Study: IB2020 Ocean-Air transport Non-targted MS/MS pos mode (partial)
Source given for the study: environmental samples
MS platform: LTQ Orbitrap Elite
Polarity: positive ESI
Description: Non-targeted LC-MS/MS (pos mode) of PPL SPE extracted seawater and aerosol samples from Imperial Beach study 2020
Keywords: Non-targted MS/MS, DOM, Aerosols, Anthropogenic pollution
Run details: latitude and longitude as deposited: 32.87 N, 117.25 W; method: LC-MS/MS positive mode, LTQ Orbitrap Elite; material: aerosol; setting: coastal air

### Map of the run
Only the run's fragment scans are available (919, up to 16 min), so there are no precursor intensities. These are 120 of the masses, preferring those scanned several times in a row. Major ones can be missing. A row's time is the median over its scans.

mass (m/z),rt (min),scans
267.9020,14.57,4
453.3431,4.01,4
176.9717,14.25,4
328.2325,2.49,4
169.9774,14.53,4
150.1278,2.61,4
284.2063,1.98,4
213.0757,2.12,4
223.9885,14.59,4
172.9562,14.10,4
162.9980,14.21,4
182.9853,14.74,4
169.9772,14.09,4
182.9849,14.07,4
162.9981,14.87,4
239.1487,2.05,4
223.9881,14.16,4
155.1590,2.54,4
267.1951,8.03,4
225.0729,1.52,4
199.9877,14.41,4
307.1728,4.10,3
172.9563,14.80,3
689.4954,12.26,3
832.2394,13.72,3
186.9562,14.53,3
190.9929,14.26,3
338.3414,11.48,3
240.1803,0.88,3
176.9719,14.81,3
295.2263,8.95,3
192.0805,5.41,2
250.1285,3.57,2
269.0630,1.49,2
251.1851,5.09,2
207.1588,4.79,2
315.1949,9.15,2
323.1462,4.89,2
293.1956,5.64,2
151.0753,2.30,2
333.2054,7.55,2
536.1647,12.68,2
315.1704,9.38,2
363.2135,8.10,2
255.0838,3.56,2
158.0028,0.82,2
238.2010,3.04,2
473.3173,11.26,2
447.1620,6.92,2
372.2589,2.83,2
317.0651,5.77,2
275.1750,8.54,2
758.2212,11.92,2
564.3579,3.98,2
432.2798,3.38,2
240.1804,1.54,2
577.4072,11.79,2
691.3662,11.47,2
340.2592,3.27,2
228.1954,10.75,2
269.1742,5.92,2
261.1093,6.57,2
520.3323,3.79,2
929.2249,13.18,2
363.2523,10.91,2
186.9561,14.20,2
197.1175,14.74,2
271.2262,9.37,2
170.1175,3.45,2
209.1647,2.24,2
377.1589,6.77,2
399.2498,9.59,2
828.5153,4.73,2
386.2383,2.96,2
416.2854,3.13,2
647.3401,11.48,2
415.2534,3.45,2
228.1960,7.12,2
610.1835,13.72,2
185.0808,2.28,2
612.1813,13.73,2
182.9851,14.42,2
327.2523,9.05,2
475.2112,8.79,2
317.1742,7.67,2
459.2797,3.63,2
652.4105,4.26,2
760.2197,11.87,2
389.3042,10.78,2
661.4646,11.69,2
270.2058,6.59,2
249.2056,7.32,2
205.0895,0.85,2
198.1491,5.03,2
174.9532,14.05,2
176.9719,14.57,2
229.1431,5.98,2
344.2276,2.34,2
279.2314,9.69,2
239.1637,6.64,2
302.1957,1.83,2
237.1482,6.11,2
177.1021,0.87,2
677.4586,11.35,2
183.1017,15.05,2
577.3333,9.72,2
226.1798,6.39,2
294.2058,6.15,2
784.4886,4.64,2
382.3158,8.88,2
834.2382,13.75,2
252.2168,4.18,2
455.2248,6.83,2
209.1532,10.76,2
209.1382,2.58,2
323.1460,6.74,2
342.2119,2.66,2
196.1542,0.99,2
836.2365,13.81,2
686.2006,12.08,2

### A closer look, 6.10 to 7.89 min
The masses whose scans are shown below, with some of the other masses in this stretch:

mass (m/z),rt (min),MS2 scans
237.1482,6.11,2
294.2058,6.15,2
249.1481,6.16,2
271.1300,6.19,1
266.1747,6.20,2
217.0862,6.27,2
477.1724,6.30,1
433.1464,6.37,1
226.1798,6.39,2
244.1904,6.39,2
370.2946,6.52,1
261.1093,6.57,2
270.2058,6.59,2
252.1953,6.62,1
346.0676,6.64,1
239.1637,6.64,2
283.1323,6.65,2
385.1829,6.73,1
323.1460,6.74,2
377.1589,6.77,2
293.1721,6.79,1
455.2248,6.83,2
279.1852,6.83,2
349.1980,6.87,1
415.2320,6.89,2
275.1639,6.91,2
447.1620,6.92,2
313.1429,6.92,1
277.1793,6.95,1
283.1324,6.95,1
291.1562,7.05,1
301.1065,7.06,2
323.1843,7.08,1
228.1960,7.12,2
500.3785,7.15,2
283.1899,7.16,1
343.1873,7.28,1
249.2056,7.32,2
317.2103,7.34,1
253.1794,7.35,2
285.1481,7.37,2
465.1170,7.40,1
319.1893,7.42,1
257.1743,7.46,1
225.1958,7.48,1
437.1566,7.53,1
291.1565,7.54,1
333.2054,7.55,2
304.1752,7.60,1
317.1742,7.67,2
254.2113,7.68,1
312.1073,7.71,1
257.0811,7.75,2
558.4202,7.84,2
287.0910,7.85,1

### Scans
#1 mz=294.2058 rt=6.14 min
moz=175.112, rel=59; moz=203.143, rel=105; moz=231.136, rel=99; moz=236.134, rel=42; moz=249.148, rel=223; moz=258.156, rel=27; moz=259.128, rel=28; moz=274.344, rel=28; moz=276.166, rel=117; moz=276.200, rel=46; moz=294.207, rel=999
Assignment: Losses from the precursor: C2H7N to 249.148, C3H9NO2 to 203.143. Assigned ions: 249.148 C15H21O3+, 203.143 C14H19O+. The ion is C17H28NO3+.

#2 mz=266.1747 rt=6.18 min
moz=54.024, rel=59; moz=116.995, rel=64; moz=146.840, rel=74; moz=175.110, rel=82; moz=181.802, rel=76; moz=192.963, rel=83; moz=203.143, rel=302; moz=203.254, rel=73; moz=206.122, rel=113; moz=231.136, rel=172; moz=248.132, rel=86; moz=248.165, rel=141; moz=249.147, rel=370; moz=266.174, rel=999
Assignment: Losses from the precursor: NH3 to 249.147, H2O to 248.165, C3H9NO2 to 175.110. Peaks explained: 249.147 C15H21O3+, 203.143 C14H19O+. The ion is C15H24NO3+.

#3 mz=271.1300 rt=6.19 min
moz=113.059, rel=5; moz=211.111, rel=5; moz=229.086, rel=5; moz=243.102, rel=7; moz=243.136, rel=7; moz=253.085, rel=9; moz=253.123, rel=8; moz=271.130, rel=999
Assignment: Losses from the precursor: CO to 243.136. Ion C15H20NaO3+, likely [M+Na]+ of C15H20O3; structure open.

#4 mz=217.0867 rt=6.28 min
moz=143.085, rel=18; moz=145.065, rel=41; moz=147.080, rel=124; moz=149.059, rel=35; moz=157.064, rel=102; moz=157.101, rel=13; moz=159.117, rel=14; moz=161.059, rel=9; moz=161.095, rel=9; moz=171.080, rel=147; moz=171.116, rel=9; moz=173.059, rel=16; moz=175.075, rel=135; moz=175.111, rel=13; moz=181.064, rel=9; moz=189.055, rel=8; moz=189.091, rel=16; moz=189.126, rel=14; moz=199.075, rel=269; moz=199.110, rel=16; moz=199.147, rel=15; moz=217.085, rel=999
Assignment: Losses from the precursor: H2O to 199.075, CH2O2 to 171.080, C2H4O2 to 157.064. Ion C13H13O3+, likely [M+H]+ of C13H12O3; structure open.

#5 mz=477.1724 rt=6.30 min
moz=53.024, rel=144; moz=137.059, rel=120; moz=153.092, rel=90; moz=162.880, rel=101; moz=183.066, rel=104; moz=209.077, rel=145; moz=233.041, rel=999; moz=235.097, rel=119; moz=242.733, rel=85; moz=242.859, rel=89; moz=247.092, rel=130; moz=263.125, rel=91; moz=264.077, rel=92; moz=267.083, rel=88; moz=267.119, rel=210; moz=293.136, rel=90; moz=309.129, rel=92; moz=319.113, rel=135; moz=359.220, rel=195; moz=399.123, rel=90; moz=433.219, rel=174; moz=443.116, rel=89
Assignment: No annotation.

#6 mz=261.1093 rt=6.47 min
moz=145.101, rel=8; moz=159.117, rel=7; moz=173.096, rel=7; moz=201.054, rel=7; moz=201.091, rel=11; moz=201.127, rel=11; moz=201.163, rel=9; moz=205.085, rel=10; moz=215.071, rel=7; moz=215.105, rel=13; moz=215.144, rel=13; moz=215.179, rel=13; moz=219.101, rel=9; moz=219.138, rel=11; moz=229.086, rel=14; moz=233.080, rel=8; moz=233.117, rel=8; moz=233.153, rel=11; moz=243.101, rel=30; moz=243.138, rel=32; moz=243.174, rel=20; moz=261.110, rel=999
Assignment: Losses from the precursor: CH2O2 to 215.105. Best ion formula, uncertain: C13H18NaO4+. This scan alone may not settle the call.

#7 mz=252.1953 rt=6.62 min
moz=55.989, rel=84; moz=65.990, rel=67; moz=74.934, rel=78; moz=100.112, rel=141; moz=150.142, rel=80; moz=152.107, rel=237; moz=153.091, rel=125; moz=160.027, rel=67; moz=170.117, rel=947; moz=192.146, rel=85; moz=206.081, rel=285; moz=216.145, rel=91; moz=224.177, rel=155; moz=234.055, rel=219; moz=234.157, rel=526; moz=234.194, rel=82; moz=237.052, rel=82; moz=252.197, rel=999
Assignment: Best ion formula, uncertain: C15H26NO2+.

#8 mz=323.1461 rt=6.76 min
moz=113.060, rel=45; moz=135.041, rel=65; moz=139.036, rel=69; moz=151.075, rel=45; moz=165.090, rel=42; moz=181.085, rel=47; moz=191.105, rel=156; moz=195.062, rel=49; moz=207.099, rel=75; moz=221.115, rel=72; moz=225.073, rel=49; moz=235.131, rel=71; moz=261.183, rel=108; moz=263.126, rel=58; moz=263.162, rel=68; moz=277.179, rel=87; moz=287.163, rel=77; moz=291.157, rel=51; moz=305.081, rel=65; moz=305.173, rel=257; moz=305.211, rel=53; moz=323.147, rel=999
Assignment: Losses from the precursor: C5H8O4 to 191.105. Best ion formula, uncertain: C15H24NaO6+.

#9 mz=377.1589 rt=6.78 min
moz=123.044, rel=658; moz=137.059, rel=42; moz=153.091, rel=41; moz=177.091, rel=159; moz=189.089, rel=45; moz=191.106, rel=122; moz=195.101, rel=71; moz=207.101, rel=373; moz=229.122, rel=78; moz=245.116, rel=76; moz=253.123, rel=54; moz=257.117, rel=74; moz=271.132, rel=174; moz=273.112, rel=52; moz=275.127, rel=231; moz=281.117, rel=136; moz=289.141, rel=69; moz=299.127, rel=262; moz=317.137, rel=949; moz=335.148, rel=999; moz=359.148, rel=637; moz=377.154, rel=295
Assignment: The ion is C20H25O7+.

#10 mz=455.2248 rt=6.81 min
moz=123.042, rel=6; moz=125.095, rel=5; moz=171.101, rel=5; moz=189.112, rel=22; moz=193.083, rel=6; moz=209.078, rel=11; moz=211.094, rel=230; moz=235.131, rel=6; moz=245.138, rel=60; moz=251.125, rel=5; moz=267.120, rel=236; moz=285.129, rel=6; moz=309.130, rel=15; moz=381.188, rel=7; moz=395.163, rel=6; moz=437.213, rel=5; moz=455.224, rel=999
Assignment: Best ion formula, uncertain: C21H36NaO9+.

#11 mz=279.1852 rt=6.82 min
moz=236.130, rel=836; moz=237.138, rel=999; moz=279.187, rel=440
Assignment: Ion C19H23N2+, likely [M+H]+ of C19H22N2; structure open.
Candidates for C19H22N2 [M+H]+, with the chance of each: CCN(c1ccc(-c2cc3ccccc3[nH]2)cc1)C(C)C (in silico): 0.10; other: 0.90

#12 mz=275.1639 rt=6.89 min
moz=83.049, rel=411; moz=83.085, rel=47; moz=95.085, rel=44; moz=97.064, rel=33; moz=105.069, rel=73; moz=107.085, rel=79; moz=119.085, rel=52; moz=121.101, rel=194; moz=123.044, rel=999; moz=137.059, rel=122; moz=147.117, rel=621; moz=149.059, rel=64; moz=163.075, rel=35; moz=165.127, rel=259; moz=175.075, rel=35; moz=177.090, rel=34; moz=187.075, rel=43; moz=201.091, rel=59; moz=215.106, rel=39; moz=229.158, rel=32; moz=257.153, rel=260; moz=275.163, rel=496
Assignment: The ion is C17H23O3+.

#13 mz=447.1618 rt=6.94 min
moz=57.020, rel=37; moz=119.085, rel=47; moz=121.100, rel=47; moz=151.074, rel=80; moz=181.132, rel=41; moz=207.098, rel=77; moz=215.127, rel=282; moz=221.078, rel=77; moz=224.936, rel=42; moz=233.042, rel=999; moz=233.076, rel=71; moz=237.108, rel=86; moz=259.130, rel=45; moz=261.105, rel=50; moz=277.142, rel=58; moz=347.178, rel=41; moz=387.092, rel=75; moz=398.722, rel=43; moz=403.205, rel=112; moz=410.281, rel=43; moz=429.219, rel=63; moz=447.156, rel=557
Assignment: Best ion formula, uncertain: C21H28NaO9+. Another ion of the same compound would help confirm this.

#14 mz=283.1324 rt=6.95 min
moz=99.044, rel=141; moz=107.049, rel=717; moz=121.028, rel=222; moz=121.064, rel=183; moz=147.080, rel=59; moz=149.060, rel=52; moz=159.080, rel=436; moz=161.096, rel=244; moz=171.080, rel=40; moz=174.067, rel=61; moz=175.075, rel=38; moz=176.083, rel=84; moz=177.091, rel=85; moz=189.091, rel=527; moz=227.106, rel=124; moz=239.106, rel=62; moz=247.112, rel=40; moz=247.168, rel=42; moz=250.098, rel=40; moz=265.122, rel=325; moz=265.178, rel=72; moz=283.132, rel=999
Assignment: The ion is C18H19O3+.

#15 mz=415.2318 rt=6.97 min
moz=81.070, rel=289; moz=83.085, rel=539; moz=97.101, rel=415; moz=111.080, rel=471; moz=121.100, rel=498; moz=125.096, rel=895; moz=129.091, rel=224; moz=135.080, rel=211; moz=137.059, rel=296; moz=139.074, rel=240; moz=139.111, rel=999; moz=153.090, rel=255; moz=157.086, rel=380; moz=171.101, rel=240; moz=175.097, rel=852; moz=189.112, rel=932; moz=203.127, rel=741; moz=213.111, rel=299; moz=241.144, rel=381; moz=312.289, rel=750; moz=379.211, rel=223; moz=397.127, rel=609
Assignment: Losses from the precursor: 2 H2O to 379.211. Best ion formula, uncertain: C21H35O8+.

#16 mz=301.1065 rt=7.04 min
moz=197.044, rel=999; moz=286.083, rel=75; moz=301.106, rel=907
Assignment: Ion C17H17O5+, likely [M+H]+ of C17H16O5; structure open.
Candidates for C17H16O5 [M+H]+, with the chance of each: COc1cc(O)c(C(=O)C=Cc2ccccc2)c(O)c1OC: 0.38; COc1cc(O)c(OC)c(O)c1C(=O)C=Cc1ccccc1: 0.16; COc1c(O)cc(O)c(C(=O)C=Cc2ccccc2)c1OC: 0.08; COc1c(O)cc(C(=O)C=Cc2ccccc2)c(O)c1OC: 0.06; COc1cc(O)c(C(=O)C=Cc2ccccc2)c(OC)c1O: 0.05; other: 0.27

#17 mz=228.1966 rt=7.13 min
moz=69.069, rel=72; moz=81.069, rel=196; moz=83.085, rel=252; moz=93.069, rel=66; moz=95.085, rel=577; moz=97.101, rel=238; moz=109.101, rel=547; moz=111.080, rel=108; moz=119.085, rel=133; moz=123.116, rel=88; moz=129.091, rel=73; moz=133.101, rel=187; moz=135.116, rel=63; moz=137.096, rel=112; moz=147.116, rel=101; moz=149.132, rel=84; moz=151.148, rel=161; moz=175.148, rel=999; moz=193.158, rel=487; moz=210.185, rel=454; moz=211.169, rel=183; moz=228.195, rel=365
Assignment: Ion C13H26NO2+, likely [M+H]+ of C13H25NO2; structure open. Likely class: Fatty Acyls.
Candidates for C13H25NO2 [M+H]+, with the chance of each: 13-aminotridec-8-enoic acid, NCCCCC=CCCCCCCC(=O)O: 0.32; other: 0.68

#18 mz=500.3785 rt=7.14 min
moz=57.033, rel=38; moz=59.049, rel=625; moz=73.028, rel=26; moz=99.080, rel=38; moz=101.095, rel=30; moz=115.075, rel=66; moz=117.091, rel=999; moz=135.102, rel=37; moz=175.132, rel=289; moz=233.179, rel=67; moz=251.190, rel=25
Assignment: Likely PPG (8), CC(O)COC(C)COC(C)COC(C)COC(C)COC(C)COC(C)COC(C)CO (C24H50O9, [M+NH4]+).
Candidates for C24H50O9 [M+NH4]+, with the chance of each: PPG (8), CC(O)COC(C)COC(C)COC(C)COC(C)COC(C)COC(C)COC(C)CO: 0.71; CC(O)COC(C)COC(C)COC(C)COCC(C)OCC(C)OCC(C)OCC(C)O: 0.06; other: 0.23

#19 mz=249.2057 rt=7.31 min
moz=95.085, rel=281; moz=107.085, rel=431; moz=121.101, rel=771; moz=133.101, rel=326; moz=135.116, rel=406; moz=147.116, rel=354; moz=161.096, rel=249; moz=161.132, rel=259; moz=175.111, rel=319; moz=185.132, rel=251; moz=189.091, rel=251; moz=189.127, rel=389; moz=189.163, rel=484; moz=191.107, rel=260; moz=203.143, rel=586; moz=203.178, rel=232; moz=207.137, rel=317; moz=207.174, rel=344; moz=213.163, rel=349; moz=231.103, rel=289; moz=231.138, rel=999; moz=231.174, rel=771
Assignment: Best ion formula, uncertain: C13H29O4+. The call may need more than this one scan.

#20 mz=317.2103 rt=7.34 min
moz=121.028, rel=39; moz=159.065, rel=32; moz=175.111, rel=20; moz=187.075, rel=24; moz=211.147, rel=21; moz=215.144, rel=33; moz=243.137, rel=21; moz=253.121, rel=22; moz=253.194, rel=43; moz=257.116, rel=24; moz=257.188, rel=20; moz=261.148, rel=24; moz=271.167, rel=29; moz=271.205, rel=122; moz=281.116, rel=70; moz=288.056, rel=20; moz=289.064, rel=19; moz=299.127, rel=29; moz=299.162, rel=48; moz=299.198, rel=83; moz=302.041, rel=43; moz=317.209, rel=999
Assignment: Losses from the precursor: CH2O2 to 271.205, C4H8 to 261.148, C2H4O2 to 257.188, CH2O2 + H2O to 253.194. The ion is C20H29O3+.

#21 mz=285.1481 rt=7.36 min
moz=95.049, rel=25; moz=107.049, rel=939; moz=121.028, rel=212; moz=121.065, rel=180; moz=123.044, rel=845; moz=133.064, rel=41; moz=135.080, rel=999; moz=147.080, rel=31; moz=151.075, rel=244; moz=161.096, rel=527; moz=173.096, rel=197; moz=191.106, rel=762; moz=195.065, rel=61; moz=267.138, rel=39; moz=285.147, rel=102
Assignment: Fragments: 191.106 C12H15O2+, 161.096 C11H13O+, 151.075 C9H11O2+, 135.080 C9H11O+, 123.044 C7H7O2+, 107.049 C7H7O+. The ion is C18H21O3+.

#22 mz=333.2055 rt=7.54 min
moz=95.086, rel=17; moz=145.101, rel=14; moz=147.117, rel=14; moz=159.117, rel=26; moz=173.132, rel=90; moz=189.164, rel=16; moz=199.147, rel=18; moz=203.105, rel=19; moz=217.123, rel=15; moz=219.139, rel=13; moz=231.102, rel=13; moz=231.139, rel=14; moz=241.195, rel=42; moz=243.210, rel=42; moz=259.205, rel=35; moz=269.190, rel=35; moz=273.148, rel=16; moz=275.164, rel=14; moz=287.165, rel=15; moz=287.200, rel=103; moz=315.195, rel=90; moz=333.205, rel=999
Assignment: Fragment formulas: 315.195 C20H27O3+, 287.200 C19H27O2+, 259.205 C18H27O+, 243.210 C18H27+, 241.195 C18H25+, 173.132 C13H17+. The ion is C20H29O4+.

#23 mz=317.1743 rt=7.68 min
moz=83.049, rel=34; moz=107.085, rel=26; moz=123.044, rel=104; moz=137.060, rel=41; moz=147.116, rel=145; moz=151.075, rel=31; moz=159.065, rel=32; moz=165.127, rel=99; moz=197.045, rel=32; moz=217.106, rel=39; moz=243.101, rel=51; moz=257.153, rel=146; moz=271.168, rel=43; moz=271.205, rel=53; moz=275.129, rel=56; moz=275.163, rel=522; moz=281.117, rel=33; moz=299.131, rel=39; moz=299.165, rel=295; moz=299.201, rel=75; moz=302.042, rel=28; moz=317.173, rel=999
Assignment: Losses from the precursor: H2O to 299.165, C2H2O to 275.163, C2H4O2 to 257.153. Ion C19H25O4+, likely [M+H]+ of C19H24O4; structure open.

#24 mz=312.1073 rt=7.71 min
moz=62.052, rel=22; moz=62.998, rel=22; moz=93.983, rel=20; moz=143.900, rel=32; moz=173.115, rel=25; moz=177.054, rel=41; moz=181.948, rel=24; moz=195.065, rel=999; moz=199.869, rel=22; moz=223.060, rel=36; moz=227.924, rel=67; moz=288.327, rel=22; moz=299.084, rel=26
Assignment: Ranked ion formulas (unconfirmed): C14H18NO7+, score 0.78. Top candidate: [M+H]+ of C14H17NO7.

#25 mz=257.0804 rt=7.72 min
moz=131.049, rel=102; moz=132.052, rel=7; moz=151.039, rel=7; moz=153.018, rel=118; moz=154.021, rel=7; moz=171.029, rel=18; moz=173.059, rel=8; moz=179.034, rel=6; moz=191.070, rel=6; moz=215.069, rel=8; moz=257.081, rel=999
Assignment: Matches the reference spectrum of Pinocembrin. Formula C15H12O4, ion [M+H]+, structure Oc1cc(O)cc2c1C(=O)CC(c1ccccc1)O2.

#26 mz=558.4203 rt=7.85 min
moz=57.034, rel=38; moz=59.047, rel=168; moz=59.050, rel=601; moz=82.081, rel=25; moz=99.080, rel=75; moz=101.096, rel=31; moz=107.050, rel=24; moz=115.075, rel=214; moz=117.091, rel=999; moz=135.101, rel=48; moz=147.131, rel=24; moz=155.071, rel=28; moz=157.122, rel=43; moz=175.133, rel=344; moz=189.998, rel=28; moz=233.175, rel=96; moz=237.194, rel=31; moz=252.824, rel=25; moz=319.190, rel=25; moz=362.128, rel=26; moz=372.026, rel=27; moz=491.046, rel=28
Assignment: Tentatively PPG (9), CC(O)COC(C)COC(C)COC(C)COC(C)COC(C)COC(C)COC(C)COC(C)CO (C27H56O10, [M+NH4]+). Likely class: Organooxygen compounds.
Candidates for C27H56O10 [M+NH4]+, with the chance of each: PPG (9), CC(O)COC(C)COC(C)COC(C)COC(C)COC(C)COC(C)COC(C)COC(C)CO: 0.70; other: 0.30

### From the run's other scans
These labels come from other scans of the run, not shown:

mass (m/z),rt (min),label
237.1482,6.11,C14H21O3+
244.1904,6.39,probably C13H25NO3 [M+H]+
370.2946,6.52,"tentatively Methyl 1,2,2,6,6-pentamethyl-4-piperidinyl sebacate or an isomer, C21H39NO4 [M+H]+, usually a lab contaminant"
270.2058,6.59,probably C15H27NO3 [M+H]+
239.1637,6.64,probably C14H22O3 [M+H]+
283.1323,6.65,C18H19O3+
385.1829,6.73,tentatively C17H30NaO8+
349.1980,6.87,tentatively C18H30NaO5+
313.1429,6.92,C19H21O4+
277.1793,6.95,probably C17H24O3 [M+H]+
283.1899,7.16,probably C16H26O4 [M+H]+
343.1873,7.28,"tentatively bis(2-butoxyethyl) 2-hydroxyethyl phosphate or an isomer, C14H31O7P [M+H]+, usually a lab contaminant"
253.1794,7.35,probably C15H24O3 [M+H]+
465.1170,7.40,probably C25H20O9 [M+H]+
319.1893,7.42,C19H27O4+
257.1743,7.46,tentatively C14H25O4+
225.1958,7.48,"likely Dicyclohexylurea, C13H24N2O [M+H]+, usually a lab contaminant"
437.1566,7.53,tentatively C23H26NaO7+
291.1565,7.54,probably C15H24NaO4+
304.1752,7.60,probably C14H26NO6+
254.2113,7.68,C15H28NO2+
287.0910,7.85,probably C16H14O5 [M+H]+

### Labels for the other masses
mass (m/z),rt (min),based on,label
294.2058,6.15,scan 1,probably C17H28NO3+
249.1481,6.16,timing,probably [M+H]+ of the molecule that gives 271.1300 (C15H20O3)
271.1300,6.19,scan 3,probably C15H20O3 [M+Na]+
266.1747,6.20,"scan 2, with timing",probably [M+NH4]+ of the molecule that gives 271.1300 (C15H20O3)
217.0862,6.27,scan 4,probably C13H12O3 [M+H]+
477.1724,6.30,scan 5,unassigned
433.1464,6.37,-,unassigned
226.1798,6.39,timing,probably [M+H-H2O]+ of the molecule that gives 244.1904 (C13H25NO3)
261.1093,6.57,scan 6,tentatively C13H18NaO4+
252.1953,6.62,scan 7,tentatively C15H26NO2+
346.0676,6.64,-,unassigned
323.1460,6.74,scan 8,tentatively C15H24NaO6+
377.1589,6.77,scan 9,C20H25O7+
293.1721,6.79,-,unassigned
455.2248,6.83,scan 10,tentatively C21H36NaO9+
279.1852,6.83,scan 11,probably C19H22N2 [M+H]+
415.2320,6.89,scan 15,tentatively C21H35O8+
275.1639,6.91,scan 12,C17H23O3+
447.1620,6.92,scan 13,tentatively C21H28NaO9+
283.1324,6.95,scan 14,C18H19O3+
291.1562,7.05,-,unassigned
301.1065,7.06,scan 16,probably C17H16O5 [M+H]+
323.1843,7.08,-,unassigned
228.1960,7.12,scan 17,probably C13H25NO2 [M+H]+
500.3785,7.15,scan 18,"likely PPG (8), C24H50O9 [M+NH4]+, usually a lab contaminant"
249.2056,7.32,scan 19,tentatively C13H29O4+
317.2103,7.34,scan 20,probably C20H29O3+
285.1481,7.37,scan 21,C18H21O3+
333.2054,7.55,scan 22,C20H29O4+
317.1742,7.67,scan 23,probably C19H24O4 [M+H]+
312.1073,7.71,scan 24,unassigned
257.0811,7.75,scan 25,"putatively Pinocembrin, C15H12O4 [M+H]+"
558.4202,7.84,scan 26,"tentatively PPG (9), C27H56O10 [M+NH4]+, usually a lab contaminant"

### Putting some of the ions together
- At 6.19 min, 3 masses probably come from one molecule, C15H20O3: 271.1300 [M+Na]+, 249.1481 [M+H]+ and 266.1747 [M+NH4]+.
- At 6.39 min, 2 masses probably come from one molecule, C13H25NO3: 244.1904 [M+H]+ and 226.1798 [M+H-H2O]+.